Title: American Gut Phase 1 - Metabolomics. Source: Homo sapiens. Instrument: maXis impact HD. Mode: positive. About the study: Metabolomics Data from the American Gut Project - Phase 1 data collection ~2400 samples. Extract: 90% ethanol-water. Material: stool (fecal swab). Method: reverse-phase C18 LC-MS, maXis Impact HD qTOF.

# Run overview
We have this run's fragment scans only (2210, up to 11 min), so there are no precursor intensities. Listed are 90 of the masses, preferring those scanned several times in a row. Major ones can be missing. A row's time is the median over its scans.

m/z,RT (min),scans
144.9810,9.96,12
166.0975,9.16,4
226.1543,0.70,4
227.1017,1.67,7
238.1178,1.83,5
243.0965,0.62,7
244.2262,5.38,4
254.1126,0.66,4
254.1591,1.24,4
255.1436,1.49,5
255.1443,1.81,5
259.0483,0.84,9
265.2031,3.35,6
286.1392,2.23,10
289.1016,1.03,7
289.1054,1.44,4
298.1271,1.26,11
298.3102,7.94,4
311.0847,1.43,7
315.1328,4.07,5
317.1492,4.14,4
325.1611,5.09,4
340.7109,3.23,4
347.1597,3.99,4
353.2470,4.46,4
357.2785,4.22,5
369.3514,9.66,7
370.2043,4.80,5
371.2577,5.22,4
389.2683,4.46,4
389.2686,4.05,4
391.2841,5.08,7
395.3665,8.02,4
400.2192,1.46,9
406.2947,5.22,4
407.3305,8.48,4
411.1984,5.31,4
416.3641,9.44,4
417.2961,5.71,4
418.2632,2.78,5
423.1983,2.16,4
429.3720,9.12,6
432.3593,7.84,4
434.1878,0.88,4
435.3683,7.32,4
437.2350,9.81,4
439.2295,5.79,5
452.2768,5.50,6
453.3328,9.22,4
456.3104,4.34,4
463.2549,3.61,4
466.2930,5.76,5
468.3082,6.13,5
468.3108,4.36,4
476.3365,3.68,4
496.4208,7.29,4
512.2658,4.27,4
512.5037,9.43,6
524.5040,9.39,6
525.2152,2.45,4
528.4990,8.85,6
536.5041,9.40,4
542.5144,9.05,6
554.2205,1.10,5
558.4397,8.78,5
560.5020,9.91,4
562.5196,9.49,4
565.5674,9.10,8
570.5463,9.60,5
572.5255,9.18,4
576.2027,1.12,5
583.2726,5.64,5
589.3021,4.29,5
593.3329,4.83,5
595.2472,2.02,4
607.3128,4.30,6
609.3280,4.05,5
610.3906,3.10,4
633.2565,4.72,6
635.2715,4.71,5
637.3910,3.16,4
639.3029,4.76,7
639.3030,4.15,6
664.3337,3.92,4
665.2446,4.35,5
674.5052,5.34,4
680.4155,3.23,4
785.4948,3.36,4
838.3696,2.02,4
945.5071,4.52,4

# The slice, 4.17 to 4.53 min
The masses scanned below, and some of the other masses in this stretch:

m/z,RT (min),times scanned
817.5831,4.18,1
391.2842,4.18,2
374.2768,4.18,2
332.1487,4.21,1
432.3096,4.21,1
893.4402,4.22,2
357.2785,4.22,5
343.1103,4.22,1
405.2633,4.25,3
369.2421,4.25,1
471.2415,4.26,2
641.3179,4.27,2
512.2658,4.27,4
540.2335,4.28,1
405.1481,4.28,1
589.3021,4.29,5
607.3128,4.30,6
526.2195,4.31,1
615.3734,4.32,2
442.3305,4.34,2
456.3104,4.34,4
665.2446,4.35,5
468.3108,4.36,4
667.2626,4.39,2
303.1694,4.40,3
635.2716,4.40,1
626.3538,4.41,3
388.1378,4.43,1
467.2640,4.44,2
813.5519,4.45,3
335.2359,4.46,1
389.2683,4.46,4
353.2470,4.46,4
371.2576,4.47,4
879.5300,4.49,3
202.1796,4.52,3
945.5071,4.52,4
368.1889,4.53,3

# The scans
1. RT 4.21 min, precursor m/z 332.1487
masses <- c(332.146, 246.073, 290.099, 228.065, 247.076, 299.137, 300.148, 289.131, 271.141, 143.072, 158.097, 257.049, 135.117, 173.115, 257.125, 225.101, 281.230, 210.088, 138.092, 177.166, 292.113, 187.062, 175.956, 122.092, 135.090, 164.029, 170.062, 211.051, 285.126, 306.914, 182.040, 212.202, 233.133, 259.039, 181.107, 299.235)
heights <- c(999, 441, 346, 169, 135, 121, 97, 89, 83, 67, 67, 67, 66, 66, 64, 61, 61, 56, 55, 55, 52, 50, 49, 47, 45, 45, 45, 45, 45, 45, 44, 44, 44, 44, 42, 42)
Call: Best ion formula, uncertain: C18H22NO5+.
Assigned peaks:
332.146 = precursor
290.099 = C15H16NO5+ (loss of C3H6)
289.131 = C16H19NO4+•
257.125 = C12H19NO5+•
246.073 = C13H12NO4+ (loss of C5H10O)
228.065 = C13H10NO3+ (loss of C5H12O2)
210.088 = C11H14O4+•
187.062 = C11H9NO2+•
173.115 = C9H17O3+ (loss of C9H5NO2)
143.072 = C10H9N+•
138.092 = C8H12NO+ (loss of C10H10O4)
135.117 = C10H15+ (loss of C8H7NO5)

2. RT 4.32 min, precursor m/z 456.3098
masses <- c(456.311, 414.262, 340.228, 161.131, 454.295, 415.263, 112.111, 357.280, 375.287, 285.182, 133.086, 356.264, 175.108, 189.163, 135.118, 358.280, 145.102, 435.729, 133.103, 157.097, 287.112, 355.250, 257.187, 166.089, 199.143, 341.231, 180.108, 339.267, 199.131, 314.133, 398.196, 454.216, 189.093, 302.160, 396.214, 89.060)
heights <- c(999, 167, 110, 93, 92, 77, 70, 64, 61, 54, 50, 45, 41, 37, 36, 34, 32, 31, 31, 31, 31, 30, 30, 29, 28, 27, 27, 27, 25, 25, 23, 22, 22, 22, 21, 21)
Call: Losses from the precursor: C3H6 to 414.262. Low-mass fragments fit 112.111 C7H14N+, 89.060 C4H9O2+. No confident formula. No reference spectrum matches.

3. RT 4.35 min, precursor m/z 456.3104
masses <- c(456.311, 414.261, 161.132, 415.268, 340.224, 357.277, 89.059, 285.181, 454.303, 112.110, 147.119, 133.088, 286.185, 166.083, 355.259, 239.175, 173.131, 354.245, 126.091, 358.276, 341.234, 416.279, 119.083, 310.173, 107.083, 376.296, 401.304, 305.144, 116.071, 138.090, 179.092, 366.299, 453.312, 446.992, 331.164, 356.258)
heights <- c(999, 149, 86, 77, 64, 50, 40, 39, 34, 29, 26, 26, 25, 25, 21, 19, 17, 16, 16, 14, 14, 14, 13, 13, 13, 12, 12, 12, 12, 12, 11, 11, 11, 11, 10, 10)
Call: Best ion formula, uncertain: C28H42NO4+.
Assigned peaks:
456.311 = precursor
416.279 = C25H38NO4+ (loss of C3H4)
415.268 = C25H37NO4+•
414.261 = C25H36NO4+ (loss of C3H6)
401.304 = C26H41O3+ (loss of C2HNO)
376.296 = C27H38N+ (loss of CH4O4)
357.277 = C24H37O2+ (loss of C4H5NO2)
356.258 = C23H34NO2+ (loss of C5H8O2)
355.259 = C24H35O2+ (loss of C4H7NO2)
340.224 = C22H30NO2+ (loss of C6H12O2)
285.181 = C19H25O2+ (loss of C9H17NO2)
173.131 = C13H17+
161.132 = C12H17+
138.090 = C8H12NO+
126.091 = C7H12NO+

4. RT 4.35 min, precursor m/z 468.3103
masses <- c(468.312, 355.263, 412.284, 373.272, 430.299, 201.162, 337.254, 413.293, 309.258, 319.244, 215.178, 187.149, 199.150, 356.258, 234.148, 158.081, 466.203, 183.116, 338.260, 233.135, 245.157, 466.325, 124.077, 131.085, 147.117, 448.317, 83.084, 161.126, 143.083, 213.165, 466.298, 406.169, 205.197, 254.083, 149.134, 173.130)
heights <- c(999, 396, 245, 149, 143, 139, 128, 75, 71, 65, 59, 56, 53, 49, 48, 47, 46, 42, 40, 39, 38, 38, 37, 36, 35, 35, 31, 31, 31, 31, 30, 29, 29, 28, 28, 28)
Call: Best ion formula, uncertain: C29H42NO4+.
Assigned peaks:
468.312 = precursor
413.293 = C26H39NO3+•
412.284 = C26H38NO3+ (loss of C3H4O)
373.272 = C24H37O3+ (loss of C5H5NO)
356.258 = C23H34NO2+ (loss of C6H8O2)
355.263 = C24H35O2+ (loss of C5H7NO2)
309.258 = C23H33+ (loss of C6H9NO4)
234.148 = C14H20NO2+
215.178 = C16H23+
201.162 = C15H21+
183.116 = C14H15+
158.081 = C7H12NO3+
147.117 = C11H15+
143.083 = C11H11+
131.085 = C10H11+
83.084 = C6H11+

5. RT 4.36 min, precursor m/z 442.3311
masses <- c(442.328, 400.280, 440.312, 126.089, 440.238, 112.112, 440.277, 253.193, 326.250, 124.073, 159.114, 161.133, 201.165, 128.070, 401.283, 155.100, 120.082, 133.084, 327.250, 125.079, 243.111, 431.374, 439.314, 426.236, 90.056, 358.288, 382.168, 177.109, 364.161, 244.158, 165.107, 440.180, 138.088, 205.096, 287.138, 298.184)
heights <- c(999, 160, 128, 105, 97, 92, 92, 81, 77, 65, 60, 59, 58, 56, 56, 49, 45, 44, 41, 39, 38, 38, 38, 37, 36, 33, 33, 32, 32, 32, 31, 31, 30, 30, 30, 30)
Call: Losses from the precursor: C3H6 to 400.280. Low-mass fragments fit 112.112 C7H14N+. No confident formula. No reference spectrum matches.

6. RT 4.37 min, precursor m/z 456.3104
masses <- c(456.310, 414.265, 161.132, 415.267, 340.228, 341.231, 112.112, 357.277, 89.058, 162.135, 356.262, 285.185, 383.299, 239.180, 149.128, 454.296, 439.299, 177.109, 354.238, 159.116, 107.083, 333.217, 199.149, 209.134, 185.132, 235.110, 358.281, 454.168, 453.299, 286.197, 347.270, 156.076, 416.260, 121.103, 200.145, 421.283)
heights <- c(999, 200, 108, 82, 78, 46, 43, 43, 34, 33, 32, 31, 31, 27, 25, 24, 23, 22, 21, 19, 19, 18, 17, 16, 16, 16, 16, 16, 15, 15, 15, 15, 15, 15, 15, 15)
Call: Best ion formula, uncertain: C28H42NO4+.

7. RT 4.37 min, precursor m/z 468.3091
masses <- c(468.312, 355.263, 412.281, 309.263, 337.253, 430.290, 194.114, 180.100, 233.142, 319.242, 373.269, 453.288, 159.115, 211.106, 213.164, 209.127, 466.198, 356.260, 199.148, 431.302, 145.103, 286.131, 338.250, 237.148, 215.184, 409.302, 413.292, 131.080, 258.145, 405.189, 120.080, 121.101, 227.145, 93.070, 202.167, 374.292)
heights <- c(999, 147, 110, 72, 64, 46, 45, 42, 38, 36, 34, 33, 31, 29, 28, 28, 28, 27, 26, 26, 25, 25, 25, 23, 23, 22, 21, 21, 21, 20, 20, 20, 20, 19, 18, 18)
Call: Best ion formula, uncertain: C29H42NO4+.
Assigned peaks:
468.312 = precursor
430.290 = C26H40NO4+ (loss of C3H2)
413.292 = C26H39NO3+•
412.281 = C26H38NO3+ (loss of C3H4O)
374.292 = C28H38+•
373.269 = C24H37O3+ (loss of C5H5NO)
355.263 = C24H35O2+ (loss of C5H7NO2)
319.242 = C24H31+ (loss of C5H11NO4)
258.145 = C16H20NO2+
237.148 = C14H21O3+
199.148 = C15H19+
180.100 = C10H14NO2+
159.115 = C12H15+
121.101 = C9H13+
120.080 = C8H10N+
93.070 = C7H9+

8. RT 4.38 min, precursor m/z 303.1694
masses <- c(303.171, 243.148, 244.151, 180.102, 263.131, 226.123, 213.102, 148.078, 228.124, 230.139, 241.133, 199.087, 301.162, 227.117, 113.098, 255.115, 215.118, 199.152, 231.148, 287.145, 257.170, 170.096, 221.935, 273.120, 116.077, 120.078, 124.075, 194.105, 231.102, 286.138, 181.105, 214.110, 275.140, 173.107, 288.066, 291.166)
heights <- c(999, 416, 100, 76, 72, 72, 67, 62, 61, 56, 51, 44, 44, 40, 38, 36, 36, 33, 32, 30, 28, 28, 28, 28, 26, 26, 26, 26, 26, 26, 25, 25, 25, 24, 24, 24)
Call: Losses from the precursor: C2H4O2 to 243.148. Low-mass fragments fit 170.096 C12H12N+. Candidate ion formulas, none certain: C17H23N2O3+, score 0.27. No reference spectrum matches.

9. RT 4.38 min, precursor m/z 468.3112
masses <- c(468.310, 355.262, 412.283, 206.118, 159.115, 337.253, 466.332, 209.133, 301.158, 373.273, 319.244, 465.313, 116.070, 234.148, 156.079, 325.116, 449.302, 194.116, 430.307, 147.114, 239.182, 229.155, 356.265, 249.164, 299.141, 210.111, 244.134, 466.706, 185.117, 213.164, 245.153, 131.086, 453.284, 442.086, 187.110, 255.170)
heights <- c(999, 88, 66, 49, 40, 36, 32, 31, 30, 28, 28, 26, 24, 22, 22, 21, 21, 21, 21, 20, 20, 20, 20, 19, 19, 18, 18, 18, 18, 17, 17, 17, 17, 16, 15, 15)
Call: Best ion formula, uncertain: C29H42NO4+.

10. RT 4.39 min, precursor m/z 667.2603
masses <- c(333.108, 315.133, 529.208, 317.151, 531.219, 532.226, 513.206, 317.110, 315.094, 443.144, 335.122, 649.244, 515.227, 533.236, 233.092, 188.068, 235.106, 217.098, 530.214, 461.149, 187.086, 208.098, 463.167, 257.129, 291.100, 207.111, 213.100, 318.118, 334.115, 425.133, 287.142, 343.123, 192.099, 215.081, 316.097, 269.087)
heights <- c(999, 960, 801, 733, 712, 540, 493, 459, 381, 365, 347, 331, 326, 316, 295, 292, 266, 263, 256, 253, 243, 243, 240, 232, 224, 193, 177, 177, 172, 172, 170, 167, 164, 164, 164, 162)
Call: Losses from the precursor: H2O to 649.244. No confident formula. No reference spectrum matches.

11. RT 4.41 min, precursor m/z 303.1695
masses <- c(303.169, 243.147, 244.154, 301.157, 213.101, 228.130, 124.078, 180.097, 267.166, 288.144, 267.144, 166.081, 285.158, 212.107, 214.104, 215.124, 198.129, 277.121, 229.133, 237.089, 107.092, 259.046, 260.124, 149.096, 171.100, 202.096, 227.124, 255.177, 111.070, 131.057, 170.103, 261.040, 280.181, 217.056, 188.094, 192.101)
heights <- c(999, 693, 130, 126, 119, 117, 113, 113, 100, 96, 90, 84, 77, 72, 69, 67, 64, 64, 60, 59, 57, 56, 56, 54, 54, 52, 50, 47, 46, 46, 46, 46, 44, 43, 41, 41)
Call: Likely formula C17H22N2O3 ([M+H]+, ion C17H23N2O3+).
Assigned peaks:
303.169 = precursor
288.144 = C16H20N2O3+•
285.158 = C17H21N2O2+ (loss of H2O)
260.124 = C15H18NO3+ (loss of C2H5N)
243.147 = C15H19N2O+ (loss of C2H4O2)
229.133 = C14H17N2O+ (loss of C3H6O2)
213.101 = C13H13N2O+ (loss of C4H10O2)
212.107 = C14H14NO+ (loss of C3H9NO2)
192.101 = C11H14NO2+ (loss of C6H9NO)
171.100 = C9H15O3+ (loss of C8H8N2)
149.096 = C10H13O+ (loss of C7H10N2O2)

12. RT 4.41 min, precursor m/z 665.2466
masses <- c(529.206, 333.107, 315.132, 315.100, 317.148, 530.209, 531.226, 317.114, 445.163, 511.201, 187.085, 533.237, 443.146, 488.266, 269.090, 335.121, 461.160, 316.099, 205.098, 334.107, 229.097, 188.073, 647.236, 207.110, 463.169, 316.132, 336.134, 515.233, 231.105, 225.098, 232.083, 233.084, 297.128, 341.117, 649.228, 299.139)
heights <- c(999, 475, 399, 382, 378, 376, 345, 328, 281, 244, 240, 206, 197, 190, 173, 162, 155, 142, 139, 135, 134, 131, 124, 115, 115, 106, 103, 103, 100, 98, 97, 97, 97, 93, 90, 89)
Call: Losses from the precursor: H2O to 647.236. Candidate ion formulas, none certain: C36H38N2NaO9+, score 0.12. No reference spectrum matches.

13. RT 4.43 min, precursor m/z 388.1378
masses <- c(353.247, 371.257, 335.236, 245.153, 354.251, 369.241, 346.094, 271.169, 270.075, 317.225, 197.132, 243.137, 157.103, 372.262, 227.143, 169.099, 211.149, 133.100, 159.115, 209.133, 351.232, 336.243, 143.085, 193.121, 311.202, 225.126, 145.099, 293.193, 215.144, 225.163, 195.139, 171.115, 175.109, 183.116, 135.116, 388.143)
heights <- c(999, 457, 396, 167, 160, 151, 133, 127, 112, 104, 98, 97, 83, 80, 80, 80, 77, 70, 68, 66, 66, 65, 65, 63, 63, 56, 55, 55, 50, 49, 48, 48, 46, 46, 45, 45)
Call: Low-mass fragments fit 143.085 C11H11+, 133.100 C10H13+. No confident formula. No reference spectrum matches.

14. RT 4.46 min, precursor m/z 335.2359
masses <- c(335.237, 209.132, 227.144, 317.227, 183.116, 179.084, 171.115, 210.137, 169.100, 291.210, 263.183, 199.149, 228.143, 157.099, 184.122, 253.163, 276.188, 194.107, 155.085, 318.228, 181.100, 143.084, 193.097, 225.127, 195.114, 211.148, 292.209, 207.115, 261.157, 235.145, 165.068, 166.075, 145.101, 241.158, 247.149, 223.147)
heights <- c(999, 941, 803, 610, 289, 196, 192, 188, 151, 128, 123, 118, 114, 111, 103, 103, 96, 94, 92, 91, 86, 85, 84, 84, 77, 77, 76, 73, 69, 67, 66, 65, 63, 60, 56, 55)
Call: Ion formula C24H31O+; adduct and structure open. Another ion of the same compound would help confirm this.

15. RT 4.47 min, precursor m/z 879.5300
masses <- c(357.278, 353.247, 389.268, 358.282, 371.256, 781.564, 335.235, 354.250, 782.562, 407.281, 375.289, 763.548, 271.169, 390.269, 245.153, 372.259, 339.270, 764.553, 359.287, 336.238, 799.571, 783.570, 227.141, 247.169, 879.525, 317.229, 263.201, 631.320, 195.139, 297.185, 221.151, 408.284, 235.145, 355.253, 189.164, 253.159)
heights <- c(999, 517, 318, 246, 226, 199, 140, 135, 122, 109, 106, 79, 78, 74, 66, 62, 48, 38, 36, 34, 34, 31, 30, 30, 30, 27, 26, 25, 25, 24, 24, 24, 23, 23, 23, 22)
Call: Best ion formula, uncertain: C48H79O12S+.
Assigned peaks:
879.525 = precursor
782.562 = C48H78O8+•
763.548 = C45H79O7S+ (loss of C3O5)
407.281 = C21H43O5S+
339.270 = C21H39OS+
335.235 = C24H31O+

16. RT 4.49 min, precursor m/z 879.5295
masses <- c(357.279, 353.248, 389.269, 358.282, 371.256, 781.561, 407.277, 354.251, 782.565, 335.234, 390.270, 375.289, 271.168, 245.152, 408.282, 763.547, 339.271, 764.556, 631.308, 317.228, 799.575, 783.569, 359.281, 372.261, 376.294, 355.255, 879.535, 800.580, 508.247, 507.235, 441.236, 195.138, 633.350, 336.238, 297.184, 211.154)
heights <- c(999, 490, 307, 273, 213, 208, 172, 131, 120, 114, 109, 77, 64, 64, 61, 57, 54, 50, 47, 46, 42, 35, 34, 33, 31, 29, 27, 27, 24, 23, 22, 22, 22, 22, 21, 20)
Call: Best ion formula, uncertain: C48H79O12S+.
Assigned peaks:
782.565 = C48H78O8+•
781.561 = C48H77O8+ (loss of H2O4S)
763.547 = C45H79O7S+ (loss of C3O5)
371.256 = C24H35O3+
353.248 = C21H37O2S+
339.271 = C21H39OS+
335.234 = C24H31O+
271.168 = C18H23O2+
245.152 = C16H21O2+

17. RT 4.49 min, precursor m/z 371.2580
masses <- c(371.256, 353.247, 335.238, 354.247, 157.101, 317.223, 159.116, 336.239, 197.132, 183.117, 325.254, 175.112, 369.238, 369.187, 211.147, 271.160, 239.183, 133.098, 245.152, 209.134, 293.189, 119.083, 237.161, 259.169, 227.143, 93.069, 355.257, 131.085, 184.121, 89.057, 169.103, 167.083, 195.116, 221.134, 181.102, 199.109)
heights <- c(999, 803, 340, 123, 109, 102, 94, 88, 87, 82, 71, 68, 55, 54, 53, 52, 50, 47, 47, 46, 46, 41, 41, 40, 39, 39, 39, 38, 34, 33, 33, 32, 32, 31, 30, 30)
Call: Ion formula C24H35O3+; adduct and structure open. A better scan would help confirm this.
Assigned peaks:
371.256 = precursor
353.247 = C24H33O2+ (loss of H2O)
317.223 = C24H29+ (loss of 3 H2O)
293.189 = C21H25O+
259.169 = C17H23O2+ (loss of C7H12O)
245.152 = C16H21O2+ (loss of C8H14O)
237.161 = C18H21+ (loss of C6H14O3)
227.143 = C16H19O+ (loss of C8H16O2)
211.147 = C16H19+ (loss of C8H16O3)
197.132 = C15H17+ (loss of C9H18O3)
159.116 = C12H15+
157.101 = C12H13+
131.085 = C10H11+
119.083 = C9H11+
93.069 = C7H9+

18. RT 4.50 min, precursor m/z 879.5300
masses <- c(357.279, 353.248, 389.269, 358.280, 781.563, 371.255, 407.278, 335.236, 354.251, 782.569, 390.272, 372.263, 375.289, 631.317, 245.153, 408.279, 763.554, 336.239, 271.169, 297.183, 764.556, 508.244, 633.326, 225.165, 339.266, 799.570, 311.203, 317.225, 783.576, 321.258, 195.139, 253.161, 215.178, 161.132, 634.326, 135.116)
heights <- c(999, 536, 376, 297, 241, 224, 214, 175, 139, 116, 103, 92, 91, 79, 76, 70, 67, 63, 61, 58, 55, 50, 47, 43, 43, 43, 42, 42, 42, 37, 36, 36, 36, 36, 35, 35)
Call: Best ion formula, uncertain: C48H79O12S+.
Assigned peaks:
799.570 = C48H79O9+ (loss of SO3)
783.576 = C48H79O8+ (loss of O4S)
763.554 = C45H79O7S+ (loss of C3O5)
371.255 = C24H35O3+
339.266 = C24H35O+
297.183 = C20H25O2+
271.169 = C18H23O2+
245.153 = C16H21O2+
225.165 = C14H25S+

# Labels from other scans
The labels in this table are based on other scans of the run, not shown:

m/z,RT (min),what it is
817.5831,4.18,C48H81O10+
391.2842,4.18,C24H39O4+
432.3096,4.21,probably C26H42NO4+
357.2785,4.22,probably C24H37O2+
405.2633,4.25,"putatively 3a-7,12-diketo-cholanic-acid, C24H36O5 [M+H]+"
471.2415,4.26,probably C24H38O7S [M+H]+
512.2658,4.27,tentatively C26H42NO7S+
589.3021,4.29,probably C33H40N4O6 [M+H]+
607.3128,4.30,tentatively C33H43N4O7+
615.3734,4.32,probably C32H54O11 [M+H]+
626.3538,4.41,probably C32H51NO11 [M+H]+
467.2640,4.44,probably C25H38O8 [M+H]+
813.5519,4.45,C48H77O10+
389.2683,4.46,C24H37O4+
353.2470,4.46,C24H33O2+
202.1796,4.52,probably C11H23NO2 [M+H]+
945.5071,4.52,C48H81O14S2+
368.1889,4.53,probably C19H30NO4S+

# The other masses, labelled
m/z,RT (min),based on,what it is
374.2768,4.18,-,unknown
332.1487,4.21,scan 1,tentatively C18H22NO5+
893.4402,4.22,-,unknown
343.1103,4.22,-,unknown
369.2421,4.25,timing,"probably [M+H-2H2O]+ of the molecule that gives 405.2633 (putatively 3a-7,12-diketo-cholanic-acid)"
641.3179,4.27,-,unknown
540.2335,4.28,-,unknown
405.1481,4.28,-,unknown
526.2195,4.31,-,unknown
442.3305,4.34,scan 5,unknown
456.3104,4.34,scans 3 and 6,tentatively C28H42NO4+
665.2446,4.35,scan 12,unknown
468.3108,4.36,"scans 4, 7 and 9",tentatively C29H42NO4+
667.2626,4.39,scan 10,unknown
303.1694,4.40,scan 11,probably C17H22N2O3 [M+H]+
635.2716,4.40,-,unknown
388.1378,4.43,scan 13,unknown
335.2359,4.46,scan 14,probably C24H31O+
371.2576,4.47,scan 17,probably C24H35O3+
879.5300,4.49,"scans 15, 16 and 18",tentatively C48H79O12S+

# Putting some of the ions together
- At 4.25 min, 2 masses probably come from one molecule, putatively 3a-7,12-diketo-cholanic-acid (C24H36O5): 405.2633 [M+H]+ and 369.2421 [M+H-2H2O]+.